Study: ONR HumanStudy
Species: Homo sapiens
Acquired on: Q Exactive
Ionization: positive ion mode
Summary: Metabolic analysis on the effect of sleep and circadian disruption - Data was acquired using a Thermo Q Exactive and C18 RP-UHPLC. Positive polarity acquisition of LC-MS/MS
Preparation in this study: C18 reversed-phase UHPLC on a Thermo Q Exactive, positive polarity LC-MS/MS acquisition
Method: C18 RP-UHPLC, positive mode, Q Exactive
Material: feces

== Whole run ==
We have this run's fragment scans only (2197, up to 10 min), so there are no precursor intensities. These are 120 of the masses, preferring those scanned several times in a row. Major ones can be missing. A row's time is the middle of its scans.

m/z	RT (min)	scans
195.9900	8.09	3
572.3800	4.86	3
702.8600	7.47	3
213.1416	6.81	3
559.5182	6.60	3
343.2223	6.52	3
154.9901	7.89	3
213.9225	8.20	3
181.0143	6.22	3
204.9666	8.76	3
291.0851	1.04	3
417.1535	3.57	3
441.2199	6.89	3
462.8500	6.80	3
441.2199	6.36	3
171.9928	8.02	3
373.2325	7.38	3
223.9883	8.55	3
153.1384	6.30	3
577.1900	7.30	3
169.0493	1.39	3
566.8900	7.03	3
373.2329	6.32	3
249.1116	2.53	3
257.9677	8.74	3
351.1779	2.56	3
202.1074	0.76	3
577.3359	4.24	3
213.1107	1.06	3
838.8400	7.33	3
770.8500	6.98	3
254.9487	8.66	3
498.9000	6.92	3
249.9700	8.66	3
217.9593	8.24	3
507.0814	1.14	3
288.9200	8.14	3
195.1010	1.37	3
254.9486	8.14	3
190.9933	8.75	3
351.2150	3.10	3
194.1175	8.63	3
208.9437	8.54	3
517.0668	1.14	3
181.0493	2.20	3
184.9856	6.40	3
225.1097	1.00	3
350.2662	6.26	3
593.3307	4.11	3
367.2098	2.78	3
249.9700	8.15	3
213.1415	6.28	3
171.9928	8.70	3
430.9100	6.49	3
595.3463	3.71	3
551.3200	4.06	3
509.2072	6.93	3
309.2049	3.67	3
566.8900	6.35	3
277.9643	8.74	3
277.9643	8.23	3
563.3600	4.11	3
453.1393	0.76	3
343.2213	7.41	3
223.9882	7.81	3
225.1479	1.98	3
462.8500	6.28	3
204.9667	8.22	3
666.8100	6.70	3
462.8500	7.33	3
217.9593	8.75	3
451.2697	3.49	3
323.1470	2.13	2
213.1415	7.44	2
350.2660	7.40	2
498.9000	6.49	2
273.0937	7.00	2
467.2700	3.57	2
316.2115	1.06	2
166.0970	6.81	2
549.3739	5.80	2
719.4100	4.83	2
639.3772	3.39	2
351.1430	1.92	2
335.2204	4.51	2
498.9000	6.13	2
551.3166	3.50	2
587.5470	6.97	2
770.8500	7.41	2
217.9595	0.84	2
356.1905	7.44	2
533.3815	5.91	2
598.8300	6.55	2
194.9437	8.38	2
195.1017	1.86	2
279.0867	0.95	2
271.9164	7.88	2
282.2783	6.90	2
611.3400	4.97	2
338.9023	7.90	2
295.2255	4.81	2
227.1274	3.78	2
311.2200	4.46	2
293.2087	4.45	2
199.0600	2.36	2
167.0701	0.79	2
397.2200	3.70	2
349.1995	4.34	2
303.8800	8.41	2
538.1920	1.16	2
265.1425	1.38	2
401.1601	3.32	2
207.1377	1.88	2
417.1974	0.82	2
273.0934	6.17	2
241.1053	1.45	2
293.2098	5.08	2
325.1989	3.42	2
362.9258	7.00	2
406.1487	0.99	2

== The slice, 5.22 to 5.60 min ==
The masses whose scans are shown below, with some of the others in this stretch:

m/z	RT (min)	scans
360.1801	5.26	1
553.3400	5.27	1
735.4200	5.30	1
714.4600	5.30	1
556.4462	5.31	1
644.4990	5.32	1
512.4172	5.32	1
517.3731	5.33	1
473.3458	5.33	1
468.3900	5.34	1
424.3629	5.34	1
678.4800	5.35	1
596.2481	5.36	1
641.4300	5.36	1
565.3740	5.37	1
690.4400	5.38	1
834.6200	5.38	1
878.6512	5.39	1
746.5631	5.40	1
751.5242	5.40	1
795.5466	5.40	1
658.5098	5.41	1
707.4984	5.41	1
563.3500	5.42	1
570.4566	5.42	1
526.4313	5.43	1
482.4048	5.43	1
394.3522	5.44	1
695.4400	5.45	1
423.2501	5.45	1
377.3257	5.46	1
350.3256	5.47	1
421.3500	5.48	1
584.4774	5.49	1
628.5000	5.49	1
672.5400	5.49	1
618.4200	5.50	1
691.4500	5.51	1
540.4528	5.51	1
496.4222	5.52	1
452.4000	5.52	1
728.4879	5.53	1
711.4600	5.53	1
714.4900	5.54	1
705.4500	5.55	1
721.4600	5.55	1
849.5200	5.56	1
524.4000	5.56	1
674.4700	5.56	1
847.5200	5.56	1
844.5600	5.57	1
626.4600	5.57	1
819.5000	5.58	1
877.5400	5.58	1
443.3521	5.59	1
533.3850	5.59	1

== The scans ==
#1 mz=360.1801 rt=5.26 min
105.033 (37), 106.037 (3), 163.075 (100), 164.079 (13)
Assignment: [M+NH4]+ of C20H22O5; best candidate, uncertain: Di(propylene glycol) dibenzoate, CC(COCC(C)OC(=O)c1ccccc1)OC(=O)c1ccccc1.
Chance of each structure for C20H22O5 [M+NH4]+: Di(propylene glycol) dibenzoate, CC(COCC(C)OC(=O)c1ccccc1)OC(=O)c1ccccc1 (0.63); 2-(2-benzoyloxypropoxy)propyl benzoate, CC(COC(=O)c1ccccc1)OCC(C)OC(=O)c1ccccc1 (0.14); 2-(1-benzoyloxypropan-2-yloxy)propyl benzoate, CC(COC(=O)c1ccccc1)OC(C)COC(=O)c1ccccc1 (0.06); 3-(3-benzoyloxypropoxy)propyl benzoate, O=C(OCCCOCCCOC(=O)c1ccccc1)c1ccccc1 (0.04); not listed (0.13)
Peaks: 163.075: C10H11O2+; 105.033: C7H5O+

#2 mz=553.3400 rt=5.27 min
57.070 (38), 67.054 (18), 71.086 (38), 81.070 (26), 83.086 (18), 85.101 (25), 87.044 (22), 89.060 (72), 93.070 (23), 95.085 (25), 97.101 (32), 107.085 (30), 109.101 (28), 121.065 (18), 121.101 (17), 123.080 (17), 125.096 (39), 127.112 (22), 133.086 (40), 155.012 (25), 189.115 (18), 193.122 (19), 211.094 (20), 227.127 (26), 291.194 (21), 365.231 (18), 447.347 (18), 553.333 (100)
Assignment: Best ion formula, uncertain: C28H50NaO9+.
Peaks: 553.333: precursor; 447.347: C26H48NaO4+; 227.127: C12H19O4+; 211.094: C9H16NaO4+; 193.122: C12H17O2+; 133.086: C6H13O3+; 127.112: C8H15O+; 121.101: C9H13+; 121.065: C8H9O+; 109.101: C8H13+; 107.085: C8H11+; 97.101: C7H13+; 95.085: C7H11+; 93.070: C7H9+; 89.060: C4H9O2+; 87.044: C4H7O2+; 85.101: C6H13+; 83.086: C6H11+; 81.070: C6H9+; 71.086: C5H11+; 67.054: C5H7+; 57.070: C4H9+

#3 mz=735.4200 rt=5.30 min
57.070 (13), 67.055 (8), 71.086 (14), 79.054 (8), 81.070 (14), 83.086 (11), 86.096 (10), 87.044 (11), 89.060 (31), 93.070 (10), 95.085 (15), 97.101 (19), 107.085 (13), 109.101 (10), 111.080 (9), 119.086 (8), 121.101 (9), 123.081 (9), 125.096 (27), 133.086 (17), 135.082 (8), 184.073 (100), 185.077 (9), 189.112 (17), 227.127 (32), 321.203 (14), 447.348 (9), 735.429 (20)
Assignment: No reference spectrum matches. Formula: undetermined. Low-mass fragments fit 121.101 C9H13+, 119.086 C9H11+, 109.101 C8H13+, 107.085 C8H11+, 97.101 C7H13+, 95.085 C7H11+, 93.070 C7H9+, 89.060 C4H9O2+, 87.044 C4H7O2+, 86.096 C5H12N+, 83.086 C6H11+, 81.070 C6H9+, 79.054 C6H7+, 71.086 C5H11+, 67.055 C5H7+, 57.070 C4H9+. Commonly read as 89.060 (polyethylene glycol unit), though other structures fit.

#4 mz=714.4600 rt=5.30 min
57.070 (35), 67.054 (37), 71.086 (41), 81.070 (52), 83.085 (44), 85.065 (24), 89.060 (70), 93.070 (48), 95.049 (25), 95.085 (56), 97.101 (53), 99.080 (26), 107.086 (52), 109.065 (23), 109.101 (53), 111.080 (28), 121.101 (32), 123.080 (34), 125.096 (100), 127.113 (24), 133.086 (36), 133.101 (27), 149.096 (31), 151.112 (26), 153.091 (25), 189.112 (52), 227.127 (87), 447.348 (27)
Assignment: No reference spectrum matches. Formula candidates: C34H68NO14+ 0.09. Low-mass fragments fit 133.101 C10H13+, 121.101 C9H13+, 109.101 C8H13+, 107.086 C8H11+, 97.101 C7H13+, 95.085 C7H11+, 93.070 C7H9+, 89.060 C4H9O2+, 83.085 C6H11+, 81.070 C6H9+, 71.086 C5H11+, 67.054 C5H7+, 57.070 C4H9+. Commonly read as 89.060 (polyethylene glycol unit), though other structures fit.

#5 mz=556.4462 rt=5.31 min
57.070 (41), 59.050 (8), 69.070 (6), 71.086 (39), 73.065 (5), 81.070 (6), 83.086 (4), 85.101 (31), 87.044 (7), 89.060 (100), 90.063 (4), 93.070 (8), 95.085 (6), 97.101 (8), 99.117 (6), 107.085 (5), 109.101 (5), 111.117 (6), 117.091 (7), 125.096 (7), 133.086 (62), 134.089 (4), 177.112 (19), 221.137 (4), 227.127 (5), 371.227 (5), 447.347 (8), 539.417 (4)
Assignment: [M+NH4]+ of C28H58O9; probably Octaethylene glycol monododecyl ether, CCCCCCCCCCCCOCCOCCOCCOCCOCCOCCOCCOCCO or a near isomer.
Peaks: 539.417: C28H59O9+ loss of NH3; 371.227: C16H35O9+; 227.127: C12H19O4+; 177.112: C8H17O4+; 133.086: C6H13O3+; 117.091: C6H13O2+; 111.117: C8H15+; 109.101: C8H13+; 107.085: C8H11+; 99.117: C7H15+; 97.101: C7H13+; 95.085: C7H11+; 93.070: C7H9+; 89.060: C4H9O2+; 87.044: C4H7O2+; 85.101: C6H13+; 83.086: C6H11+; 81.070: C6H9+; 73.065: C4H9O+; 71.086: C5H11+; 69.070: C5H9+; 59.050: C3H7O+; 57.070: C4H9+

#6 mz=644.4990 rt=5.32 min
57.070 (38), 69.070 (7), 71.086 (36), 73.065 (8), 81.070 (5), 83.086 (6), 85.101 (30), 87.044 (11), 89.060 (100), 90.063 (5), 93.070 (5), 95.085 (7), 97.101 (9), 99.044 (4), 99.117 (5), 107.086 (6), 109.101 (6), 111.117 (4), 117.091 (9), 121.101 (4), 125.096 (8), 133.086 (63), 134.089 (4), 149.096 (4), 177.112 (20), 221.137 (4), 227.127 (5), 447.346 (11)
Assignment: Best ion formula, uncertain: C32H70NO11+. This scan alone may not settle the call.
Chance of each structure for C32H66O11 [M+NH4]+: CCCCCCCCCCCCOCCOCCOCCOCCOCCOCCOCCOCCOCCOCCO (0.24); CC(C)CC(C)CC(CC(C)C)OCCOCCOCCOCCOCCOCCOCCOCCOCCOCCO (0.04); CCCCCCCCCCC(C)OCCOCCOCCOCCOCCOCCOCCOCCOCCOCCO (in silico) (0.03); not listed (0.69)
Peaks: 227.127: C12H19O4+; 221.137: C10H21O5+; 177.112: C8H17O4+; 133.086: C6H13O3+; 117.091: C6H13O2+; 111.117: C8H15+; 109.101: C8H13+; 107.086: C8H11+; 99.117: C7H15+; 99.044: C5H7O2+; 97.101: C7H13+; 95.085: C7H11+; 93.070: C7H9+; 89.060: C4H9O2+; 87.044: C4H7O2+; 85.101: C6H13+; 83.086: C6H11+; 81.070: C6H9+; 73.065: C4H9O+; 71.086: C5H11+; 69.070: C5H9+; 57.070: C4H9+

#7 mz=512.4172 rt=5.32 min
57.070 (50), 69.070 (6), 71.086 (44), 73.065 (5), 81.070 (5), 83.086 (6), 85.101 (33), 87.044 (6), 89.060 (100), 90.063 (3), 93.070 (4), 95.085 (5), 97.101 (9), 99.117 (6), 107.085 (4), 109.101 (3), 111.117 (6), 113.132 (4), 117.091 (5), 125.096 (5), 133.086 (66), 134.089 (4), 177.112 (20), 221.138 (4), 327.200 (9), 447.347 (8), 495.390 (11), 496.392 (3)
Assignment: Tentatively Dodecylheptaglycol, CCCCCCCCCCCCOCCOCCOCCOCCOCCOCCOCCO or a related isomer (C26H54O8, [M+NH4]+).
Peaks: 495.390: C26H55O8+ loss of NH3; 327.200: C14H31O8+; 221.138: C10H21O5+; 177.112: C8H17O4+; 133.086: C6H13O3+; 117.091: C6H13O2+; 111.117: C8H15+; 99.117: C7H15+; 97.101: C7H13+; 95.085: C7H11+; 93.070: C7H9+; 89.060: C4H9O2+; 87.044: C4H7O2+; 85.101: C6H13+; 83.086: C6H11+; 81.070: C6H9+; 73.065: C4H9O+; 71.086: C5H11+; 69.070: C5H9+; 57.070: C4H9+

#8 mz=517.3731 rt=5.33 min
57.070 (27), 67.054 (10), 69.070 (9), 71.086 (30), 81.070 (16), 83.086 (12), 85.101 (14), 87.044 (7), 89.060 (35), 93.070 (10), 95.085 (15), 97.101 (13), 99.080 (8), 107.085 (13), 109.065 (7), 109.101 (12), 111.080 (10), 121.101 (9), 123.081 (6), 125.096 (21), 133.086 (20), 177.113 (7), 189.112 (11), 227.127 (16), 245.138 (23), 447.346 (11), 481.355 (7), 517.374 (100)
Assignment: Elutes with scan 7, and the two masses fit one molecule, C26H54O8, as [M+NH4]+ there and [M+Na]+ here. Without that clue: Best ion formula, uncertain: C28H53O8+.
Peaks: 517.374: precursor; 481.355: C28H49O6+ loss of 2 H2O; 245.138: C12H21O5+; 227.127: C12H19O4+; 189.112: C9H17O4+; 121.101: C9H13+; 111.080: C7H11O+; 109.101: C8H13+; 109.065: C7H9O+; 107.085: C8H11+; 99.080: C6H11O+; 97.101: C7H13+; 95.085: C7H11+; 93.070: C7H9+; 87.044: C4H7O2+; 85.101: C6H13+; 83.086: C6H11+; 81.070: C6H9+; 71.086: C5H11+; 69.070: C5H9+; 67.054: C5H7+; 57.070: C4H9+

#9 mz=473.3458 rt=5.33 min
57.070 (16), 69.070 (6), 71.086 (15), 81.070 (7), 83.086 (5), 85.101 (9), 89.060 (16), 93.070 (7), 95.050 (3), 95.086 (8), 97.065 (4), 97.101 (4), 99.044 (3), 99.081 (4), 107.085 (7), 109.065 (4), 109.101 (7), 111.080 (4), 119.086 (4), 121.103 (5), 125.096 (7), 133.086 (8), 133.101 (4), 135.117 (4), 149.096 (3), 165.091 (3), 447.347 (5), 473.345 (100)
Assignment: Tentatively Hexaethylene glycol monododecyl ether, CCCCCCCCCCCCOCCOCCOCCOCCOCCOCCO or a related isomer (C24H50O7, [M+Na]+). Another ion of the same compound would help confirm this.
Peaks: 473.345: precursor; 165.091: C10H13O2+; 149.096: C10H13O+; 135.117: C10H15+; 133.101: C10H13+; 119.086: C9H11+; 111.080: C7H11O+; 109.101: C8H13+; 109.065: C7H9O+; 107.085: C8H11+; 99.081: C6H11O+; 99.044: C5H7O2+; 97.101: C7H13+; 97.065: C6H9O+; 95.086: C7H11+; 95.050: C6H7O+; 93.070: C7H9+; 85.101: C6H13+; 83.086: C6H11+; 81.070: C6H9+; 71.086: C5H11+; 69.070: C5H9+; 57.070: C4H9+

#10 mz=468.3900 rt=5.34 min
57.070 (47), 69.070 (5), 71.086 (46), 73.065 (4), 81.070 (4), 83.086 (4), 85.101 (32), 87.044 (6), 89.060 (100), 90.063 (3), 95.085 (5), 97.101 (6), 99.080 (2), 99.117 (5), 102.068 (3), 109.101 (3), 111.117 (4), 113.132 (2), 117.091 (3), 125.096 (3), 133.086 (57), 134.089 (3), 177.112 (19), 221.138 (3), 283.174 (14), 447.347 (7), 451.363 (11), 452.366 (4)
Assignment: Appears at about the same time as scan 9, and the two masses fit one molecule, C24H50O7, as [M+Na]+ there and [M+NH4]+ here. Tentatively Hexaethylene glycol monododecyl ether, CCCCCCCCCCCCOCCOCCOCCOCCOCCOCCO or a related isomer (C24H50O7, [M+NH4]+).
Peaks: 451.363: C24H51O7+ loss of NH3; 283.174: C12H27O7+; 111.117: C8H15+; 99.117: C7H15+; 97.101: C7H13+; 95.085: C7H11+; 87.044: C4H7O2+; 85.101: C6H13+; 83.086: C6H11+; 73.065: C4H9O+; 71.086: C5H11+; 69.070: C5H9+; 57.070: C4H9+

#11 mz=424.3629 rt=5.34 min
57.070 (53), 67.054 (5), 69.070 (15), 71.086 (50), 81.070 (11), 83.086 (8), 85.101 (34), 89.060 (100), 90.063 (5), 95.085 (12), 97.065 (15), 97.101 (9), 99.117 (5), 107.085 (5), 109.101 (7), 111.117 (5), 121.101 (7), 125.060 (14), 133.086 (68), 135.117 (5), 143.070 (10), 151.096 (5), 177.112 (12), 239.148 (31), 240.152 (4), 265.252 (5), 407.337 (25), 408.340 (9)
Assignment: Tentatively Laureth-5, CCCCCCCCCCCCOCCOCCOCCOCCOCCO or a related isomer (C22H46O6, [M+NH4]+).
Peaks: 407.337: C22H47O6+ loss of NH3; 239.148: C10H23O6+; 151.096: C6H15O4+; 143.070: C7H11O3+; 135.117: C10H15+; 125.060: C7H9O2+; 121.101: C9H13+; 111.117: C8H15+; 109.101: C8H13+; 107.085: C8H11+; 99.117: C7H15+; 97.101: C7H13+; 97.065: C6H9O+; 95.085: C7H11+; 85.101: C6H13+; 83.086: C6H11+; 81.070: C6H9+; 71.086: C5H11+; 69.070: C5H9+; 67.054: C5H7+; 57.070: C4H9+

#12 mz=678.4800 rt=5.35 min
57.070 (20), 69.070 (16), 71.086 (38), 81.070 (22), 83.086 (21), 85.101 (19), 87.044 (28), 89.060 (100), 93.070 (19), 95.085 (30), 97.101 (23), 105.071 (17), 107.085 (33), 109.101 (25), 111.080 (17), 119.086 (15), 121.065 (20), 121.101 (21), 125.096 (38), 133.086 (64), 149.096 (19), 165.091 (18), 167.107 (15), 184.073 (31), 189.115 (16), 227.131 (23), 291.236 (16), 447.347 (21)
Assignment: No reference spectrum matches. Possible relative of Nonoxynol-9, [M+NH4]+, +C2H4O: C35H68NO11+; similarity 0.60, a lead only. Formula: undetermined. Low-mass fragments fit 121.101 C9H13+, 119.086 C9H11+, 109.101 C8H13+, 107.085 C8H11+, 105.071 C8H9+, 97.101 C7H13+, 95.085 C7H11+, 93.070 C7H9+, 89.060 C4H9O2+, 87.044 C4H7O2+, 85.101 C6H13+, 83.086 C6H11+, 81.070 C6H9+, 71.086 C5H11+, 69.070 C5H9+, 57.070 C4H9+. Commonly read as 89.060 (polyethylene glycol unit), though other structures fit.

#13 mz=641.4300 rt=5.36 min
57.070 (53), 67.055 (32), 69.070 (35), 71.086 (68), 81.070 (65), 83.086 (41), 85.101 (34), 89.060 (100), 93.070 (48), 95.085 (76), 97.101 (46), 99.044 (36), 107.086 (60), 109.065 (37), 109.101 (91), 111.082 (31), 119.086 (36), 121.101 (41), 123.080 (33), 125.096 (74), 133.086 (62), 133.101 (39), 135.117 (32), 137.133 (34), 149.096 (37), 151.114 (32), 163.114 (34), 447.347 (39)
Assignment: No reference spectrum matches. Formula: undetermined. Low-mass fragments fit 137.133 C10H17+, 135.117 C10H15+, 133.101 C10H13+, 121.101 C9H13+, 119.086 C9H11+, 111.082 C7H11O+, 109.101 C8H13+, 107.086 C8H11+, 97.101 C7H13+, 95.085 C7H11+, 93.070 C7H9+, 89.060 C4H9O2+, 85.101 C6H13+, 83.086 C6H11+, 81.070 C6H9+, 71.086 C5H11+, 69.070 C5H9+, 67.055 C5H7+, 57.070 C4H9+. Commonly read as 89.060 (polyethylene glycol unit), though other structures fit.

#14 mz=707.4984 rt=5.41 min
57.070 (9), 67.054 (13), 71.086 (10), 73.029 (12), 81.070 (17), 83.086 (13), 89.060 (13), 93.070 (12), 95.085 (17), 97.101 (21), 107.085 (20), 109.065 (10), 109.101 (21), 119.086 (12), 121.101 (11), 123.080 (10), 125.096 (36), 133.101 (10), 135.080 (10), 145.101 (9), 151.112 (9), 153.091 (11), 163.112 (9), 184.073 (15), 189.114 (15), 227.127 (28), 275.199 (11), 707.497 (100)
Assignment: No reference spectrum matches. Formula: undetermined. Low-mass fragments fit 145.101 C11H13+, 133.101 C10H13+, 121.101 C9H13+, 119.086 C9H11+, 109.101 C8H13+, 107.085 C8H11+, 97.101 C7H13+, 95.085 C7H11+, 93.070 C7H9+, 89.060 C4H9O2+, 83.086 C6H11+, 81.070 C6H9+, 73.029 C3H5O2+, 71.086 C5H11+, 67.054 C5H7+, 57.070 C4H9+. Commonly read as 89.060 (polyethylene glycol unit), though other structures fit.

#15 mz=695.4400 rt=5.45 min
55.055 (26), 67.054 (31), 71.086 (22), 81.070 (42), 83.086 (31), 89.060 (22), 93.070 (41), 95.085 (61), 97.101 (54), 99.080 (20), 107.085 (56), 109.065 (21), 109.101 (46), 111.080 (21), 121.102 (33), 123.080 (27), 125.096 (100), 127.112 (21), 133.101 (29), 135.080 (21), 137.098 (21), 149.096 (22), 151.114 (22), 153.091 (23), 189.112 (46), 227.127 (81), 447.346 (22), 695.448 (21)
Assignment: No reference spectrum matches. Formula: undetermined. Low-mass fragments fit 133.101 C10H13+, 109.101 C8H13+, 107.085 C8H11+, 97.101 C7H13+, 95.085 C7H11+, 93.070 C7H9+, 89.060 C4H9O2+, 83.086 C6H11+, 81.070 C6H9+, 71.086 C5H11+, 67.054 C5H7+, 55.055 C4H7+. Commonly read as 89.060 (polyethylene glycol unit), though other structures fit.

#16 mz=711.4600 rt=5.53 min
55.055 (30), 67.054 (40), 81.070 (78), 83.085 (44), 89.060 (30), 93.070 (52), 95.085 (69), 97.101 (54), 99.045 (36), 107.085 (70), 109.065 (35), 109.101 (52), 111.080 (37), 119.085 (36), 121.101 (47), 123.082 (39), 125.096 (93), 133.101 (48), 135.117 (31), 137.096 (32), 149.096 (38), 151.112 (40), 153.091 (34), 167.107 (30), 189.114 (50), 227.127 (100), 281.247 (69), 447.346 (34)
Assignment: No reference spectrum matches. Formula candidates: C46H63O6+ 0.17. Low-mass fragments fit 135.117 C10H15+, 133.101 C10H13+, 121.101 C9H13+, 119.085 C9H11+, 109.101 C8H13+, 107.085 C8H11+, 99.045 C5H7O2+, 97.101 C7H13+, 95.085 C7H11+, 93.070 C7H9+, 89.060 C4H9O2+, 83.085 C6H11+, 81.070 C6H9+, 67.054 C5H7+, 55.055 C4H7+. Commonly read as 89.060 (polyethylene glycol unit), though other structures fit.

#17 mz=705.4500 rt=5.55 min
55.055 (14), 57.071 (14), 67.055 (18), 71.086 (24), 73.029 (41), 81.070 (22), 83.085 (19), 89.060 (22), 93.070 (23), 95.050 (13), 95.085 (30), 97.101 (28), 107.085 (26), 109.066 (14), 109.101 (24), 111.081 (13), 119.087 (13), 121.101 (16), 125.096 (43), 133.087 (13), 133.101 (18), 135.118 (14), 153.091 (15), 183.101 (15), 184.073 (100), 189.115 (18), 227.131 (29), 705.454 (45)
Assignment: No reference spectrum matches. Formula: undetermined. Low-mass fragments fit 133.101 C10H13+, 121.101 C9H13+, 111.081 C7H11O+, 109.101 C8H13+, 109.066 C7H9O+, 107.085 C8H11+, 97.101 C7H13+, 95.085 C7H11+, 95.050 C6H7O+, 93.070 C7H9+, 89.060 C4H9O2+, 83.085 C6H11+, 81.070 C6H9+, 73.029 C3H5O2+, 71.086 C5H11+, 67.055 C5H7+, 57.071 C4H9+, 55.055 C4H7+. Commonly read as 89.060 (polyethylene glycol unit), though other structures fit.

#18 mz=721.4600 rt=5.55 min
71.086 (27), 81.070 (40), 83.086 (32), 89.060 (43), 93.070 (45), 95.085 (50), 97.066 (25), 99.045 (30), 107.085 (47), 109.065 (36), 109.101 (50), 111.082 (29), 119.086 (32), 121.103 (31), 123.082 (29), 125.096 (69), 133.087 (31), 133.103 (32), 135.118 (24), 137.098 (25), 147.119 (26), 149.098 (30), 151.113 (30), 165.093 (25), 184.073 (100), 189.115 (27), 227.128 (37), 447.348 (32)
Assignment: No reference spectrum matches. Formula: undetermined. Low-mass fragments fit 119.086 C9H11+, 111.082 C7H11O+, 109.101 C8H13+, 107.085 C8H11+, 99.045 C5H7O2+, 97.066 C6H9O+, 95.085 C7H11+, 93.070 C7H9+, 89.060 C4H9O2+, 83.086 C6H11+, 81.070 C6H9+, 71.086 C5H11+. Commonly read as 89.060 (polyethylene glycol unit), though other structures fit.

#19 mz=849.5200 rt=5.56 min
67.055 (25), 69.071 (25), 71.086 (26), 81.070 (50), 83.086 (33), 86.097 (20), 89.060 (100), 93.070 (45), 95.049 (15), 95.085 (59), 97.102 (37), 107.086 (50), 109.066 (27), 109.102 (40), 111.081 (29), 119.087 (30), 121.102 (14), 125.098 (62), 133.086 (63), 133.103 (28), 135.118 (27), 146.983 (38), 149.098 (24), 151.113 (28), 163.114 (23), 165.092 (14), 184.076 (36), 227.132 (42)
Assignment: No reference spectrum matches. Formula: undetermined. Low-mass fragments fit 165.092 C10H13O2+, 121.102 C9H13+, 111.081 C7H11O+, 109.102 C8H13+, 109.066 C7H9O+, 107.086 C8H11+, 97.102 C7H13+, 95.085 C7H11+, 93.070 C7H9+, 89.060 C4H9O2+, 86.097 C5H12N+, 83.086 C6H11+, 81.070 C6H9+, 71.086 C5H11+, 69.071 C5H9+, 67.055 C5H7+. Commonly read as 89.060 (polyethylene glycol unit), though other structures fit.

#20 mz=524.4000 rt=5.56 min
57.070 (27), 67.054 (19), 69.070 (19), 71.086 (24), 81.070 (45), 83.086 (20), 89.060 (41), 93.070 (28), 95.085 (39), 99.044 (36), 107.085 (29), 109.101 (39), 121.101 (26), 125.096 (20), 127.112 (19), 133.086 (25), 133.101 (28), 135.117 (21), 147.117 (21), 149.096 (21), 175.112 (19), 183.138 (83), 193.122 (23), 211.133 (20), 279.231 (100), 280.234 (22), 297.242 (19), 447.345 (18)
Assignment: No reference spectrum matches. Formula: undetermined. Low-mass fragments fit 147.117 C11H15+, 135.117 C10H15+, 133.101 C10H13+, 121.101 C9H13+, 109.101 C8H13+, 107.085 C8H11+, 95.085 C7H11+, 93.070 C7H9+, 89.060 C4H9O2+, 83.086 C6H11+, 81.070 C6H9+, 71.086 C5H11+, 69.070 C5H9+, 67.054 C5H7+, 57.070 C4H9+. Commonly read as 89.060 (polyethylene glycol unit), though other structures fit.

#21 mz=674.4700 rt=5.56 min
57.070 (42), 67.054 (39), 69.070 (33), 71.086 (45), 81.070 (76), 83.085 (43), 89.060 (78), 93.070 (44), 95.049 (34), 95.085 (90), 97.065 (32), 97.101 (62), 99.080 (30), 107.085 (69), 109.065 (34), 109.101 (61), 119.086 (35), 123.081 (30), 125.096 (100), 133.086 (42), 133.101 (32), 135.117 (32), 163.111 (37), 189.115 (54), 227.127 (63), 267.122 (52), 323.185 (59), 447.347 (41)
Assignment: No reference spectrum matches. Formula candidates: C36H69NO8P+ 0.13. Low-mass fragments fit 135.117 C10H15+, 133.101 C10H13+, 119.086 C9H11+, 109.101 C8H13+, 107.085 C8H11+, 97.101 C7H13+, 95.085 C7H11+, 93.070 C7H9+, 89.060 C4H9O2+, 83.085 C6H11+, 81.070 C6H9+, 71.086 C5H11+, 69.070 C5H9+, 67.054 C5H7+, 57.070 C4H9+. Commonly read as 89.060 (polyethylene glycol unit), though other structures fit.

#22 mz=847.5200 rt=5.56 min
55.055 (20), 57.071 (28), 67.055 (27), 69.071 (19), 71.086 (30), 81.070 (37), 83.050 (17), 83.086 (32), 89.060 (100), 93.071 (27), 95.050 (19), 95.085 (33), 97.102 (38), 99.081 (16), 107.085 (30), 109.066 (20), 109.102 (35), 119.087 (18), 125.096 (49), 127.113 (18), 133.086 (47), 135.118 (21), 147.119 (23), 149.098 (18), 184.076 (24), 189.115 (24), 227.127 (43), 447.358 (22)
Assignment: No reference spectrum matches. Formula: undetermined. Low-mass fragments fit 109.102 C8H13+, 109.066 C7H9O+, 107.085 C8H11+, 99.081 C6H11O+, 97.102 C7H13+, 95.085 C7H11+, 95.050 C6H7O+, 93.071 C7H9+, 89.060 C4H9O2+, 83.086 C6H11+, 83.050 C5H7O+, 81.070 C6H9+, 71.086 C5H11+, 69.071 C5H9+, 67.055 C5H7+, 57.071 C4H9+, 55.055 C4H7+. Commonly read as 89.060 (polyethylene glycol unit), though other structures fit.

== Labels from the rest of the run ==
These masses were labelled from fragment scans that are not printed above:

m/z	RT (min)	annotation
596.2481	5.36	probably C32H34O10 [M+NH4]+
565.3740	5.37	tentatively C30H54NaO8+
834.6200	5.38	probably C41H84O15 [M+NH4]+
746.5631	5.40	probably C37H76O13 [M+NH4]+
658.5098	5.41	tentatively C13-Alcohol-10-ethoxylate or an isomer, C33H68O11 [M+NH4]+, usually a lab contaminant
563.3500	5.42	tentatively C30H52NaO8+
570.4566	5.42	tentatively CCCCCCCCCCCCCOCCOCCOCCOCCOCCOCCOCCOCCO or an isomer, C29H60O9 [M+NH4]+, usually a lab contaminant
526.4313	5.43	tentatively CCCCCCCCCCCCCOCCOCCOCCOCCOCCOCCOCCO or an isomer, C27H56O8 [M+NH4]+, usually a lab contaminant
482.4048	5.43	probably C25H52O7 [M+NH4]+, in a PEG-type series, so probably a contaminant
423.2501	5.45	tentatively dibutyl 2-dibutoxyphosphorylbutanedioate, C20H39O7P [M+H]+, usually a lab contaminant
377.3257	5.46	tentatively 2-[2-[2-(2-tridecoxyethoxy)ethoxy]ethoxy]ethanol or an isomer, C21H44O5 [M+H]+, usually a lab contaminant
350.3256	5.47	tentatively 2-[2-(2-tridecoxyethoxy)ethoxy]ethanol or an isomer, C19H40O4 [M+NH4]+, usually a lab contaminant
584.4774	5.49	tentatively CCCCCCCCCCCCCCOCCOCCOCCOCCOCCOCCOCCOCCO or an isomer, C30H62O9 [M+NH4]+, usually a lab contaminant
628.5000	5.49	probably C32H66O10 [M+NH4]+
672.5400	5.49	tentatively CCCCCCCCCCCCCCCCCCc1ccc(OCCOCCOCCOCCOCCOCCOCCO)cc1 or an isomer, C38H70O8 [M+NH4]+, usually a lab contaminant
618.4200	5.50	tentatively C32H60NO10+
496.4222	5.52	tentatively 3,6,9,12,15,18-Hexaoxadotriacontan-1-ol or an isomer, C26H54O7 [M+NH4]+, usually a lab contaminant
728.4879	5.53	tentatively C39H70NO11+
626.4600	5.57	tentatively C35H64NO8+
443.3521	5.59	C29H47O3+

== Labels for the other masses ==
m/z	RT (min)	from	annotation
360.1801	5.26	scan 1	tentatively Di(propylene glycol) dibenzoate, C20H22O5 [M+NH4]+, usually a lab contaminant
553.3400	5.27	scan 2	tentatively C28H50NaO9+
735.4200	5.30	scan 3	unlabelled
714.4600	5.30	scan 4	unlabelled
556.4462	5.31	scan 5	likely Octaethylene glycol monododecyl ether or an isomer, C28H58O9 [M+NH4]+, usually a lab contaminant
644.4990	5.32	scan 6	tentatively C32H70NO11+, in a PEG-type series, so probably a contaminant
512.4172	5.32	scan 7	tentatively Dodecylheptaglycol or an isomer, C26H54O8 [M+NH4]+, usually a lab contaminant
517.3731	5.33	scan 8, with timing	tentatively C28H53O8+, though it may just be [M+Na]+ of the molecule that gives 512.4172 (tentatively Dodecylheptaglycol or an isomer), usually a lab contaminant
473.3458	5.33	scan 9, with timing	probably [M+Na]+ of the molecule that gives 468.3900 (tentatively Hexaethylene glycol monododecyl ether or an isomer), usually a lab contaminant
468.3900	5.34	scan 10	tentatively Hexaethylene glycol monododecyl ether or an isomer, C24H50O7 [M+NH4]+, usually a lab contaminant
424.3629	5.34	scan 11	tentatively Laureth-5 or an isomer, C22H46O6 [M+NH4]+, usually a lab contaminant
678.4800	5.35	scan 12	unlabelled
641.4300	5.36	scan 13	unlabelled
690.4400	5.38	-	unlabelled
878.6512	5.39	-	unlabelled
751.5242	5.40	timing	probably [M+Na]+ of the molecule that gives 746.5631 (C37H76O13)
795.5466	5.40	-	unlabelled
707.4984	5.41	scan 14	unlabelled
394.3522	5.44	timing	probably [M+NH4]+ of the molecule that gives 377.3257 (C21H44O5), usually a lab contaminant
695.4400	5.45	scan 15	unlabelled
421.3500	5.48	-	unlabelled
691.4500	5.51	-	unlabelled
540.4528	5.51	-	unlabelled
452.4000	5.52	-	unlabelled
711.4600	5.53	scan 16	unlabelled
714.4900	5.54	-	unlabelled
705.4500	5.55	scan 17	unlabelled
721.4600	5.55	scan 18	unlabelled
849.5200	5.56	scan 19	unlabelled
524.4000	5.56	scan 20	unlabelled
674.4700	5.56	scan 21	unlabelled
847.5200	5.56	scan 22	unlabelled
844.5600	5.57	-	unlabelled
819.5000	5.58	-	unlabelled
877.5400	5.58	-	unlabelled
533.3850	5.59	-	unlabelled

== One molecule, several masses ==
- At 5.34 min, 2 masses probably come from one molecule, tentatively Hexaethylene glycol monododecyl ether or an isomer (C24H50O7), usually a lab contaminant: 468.3900 [M+NH4]+ and 473.3458 [M+Na]+.
- At 5.40 min, 2 masses probably come from one molecule, C37H76O13: 746.5631 [M+NH4]+ and 751.5242 [M+Na]+.
- At 5.46 min, 2 masses probably come from one molecule, tentatively 2-[2-[2-(2-tridecoxyethoxy)ethoxy]ethoxy]ethanol or an isomer (C21H44O5), usually a lab contaminant: 377.3257 [M+H]+ and 394.3522 [M+NH4]+.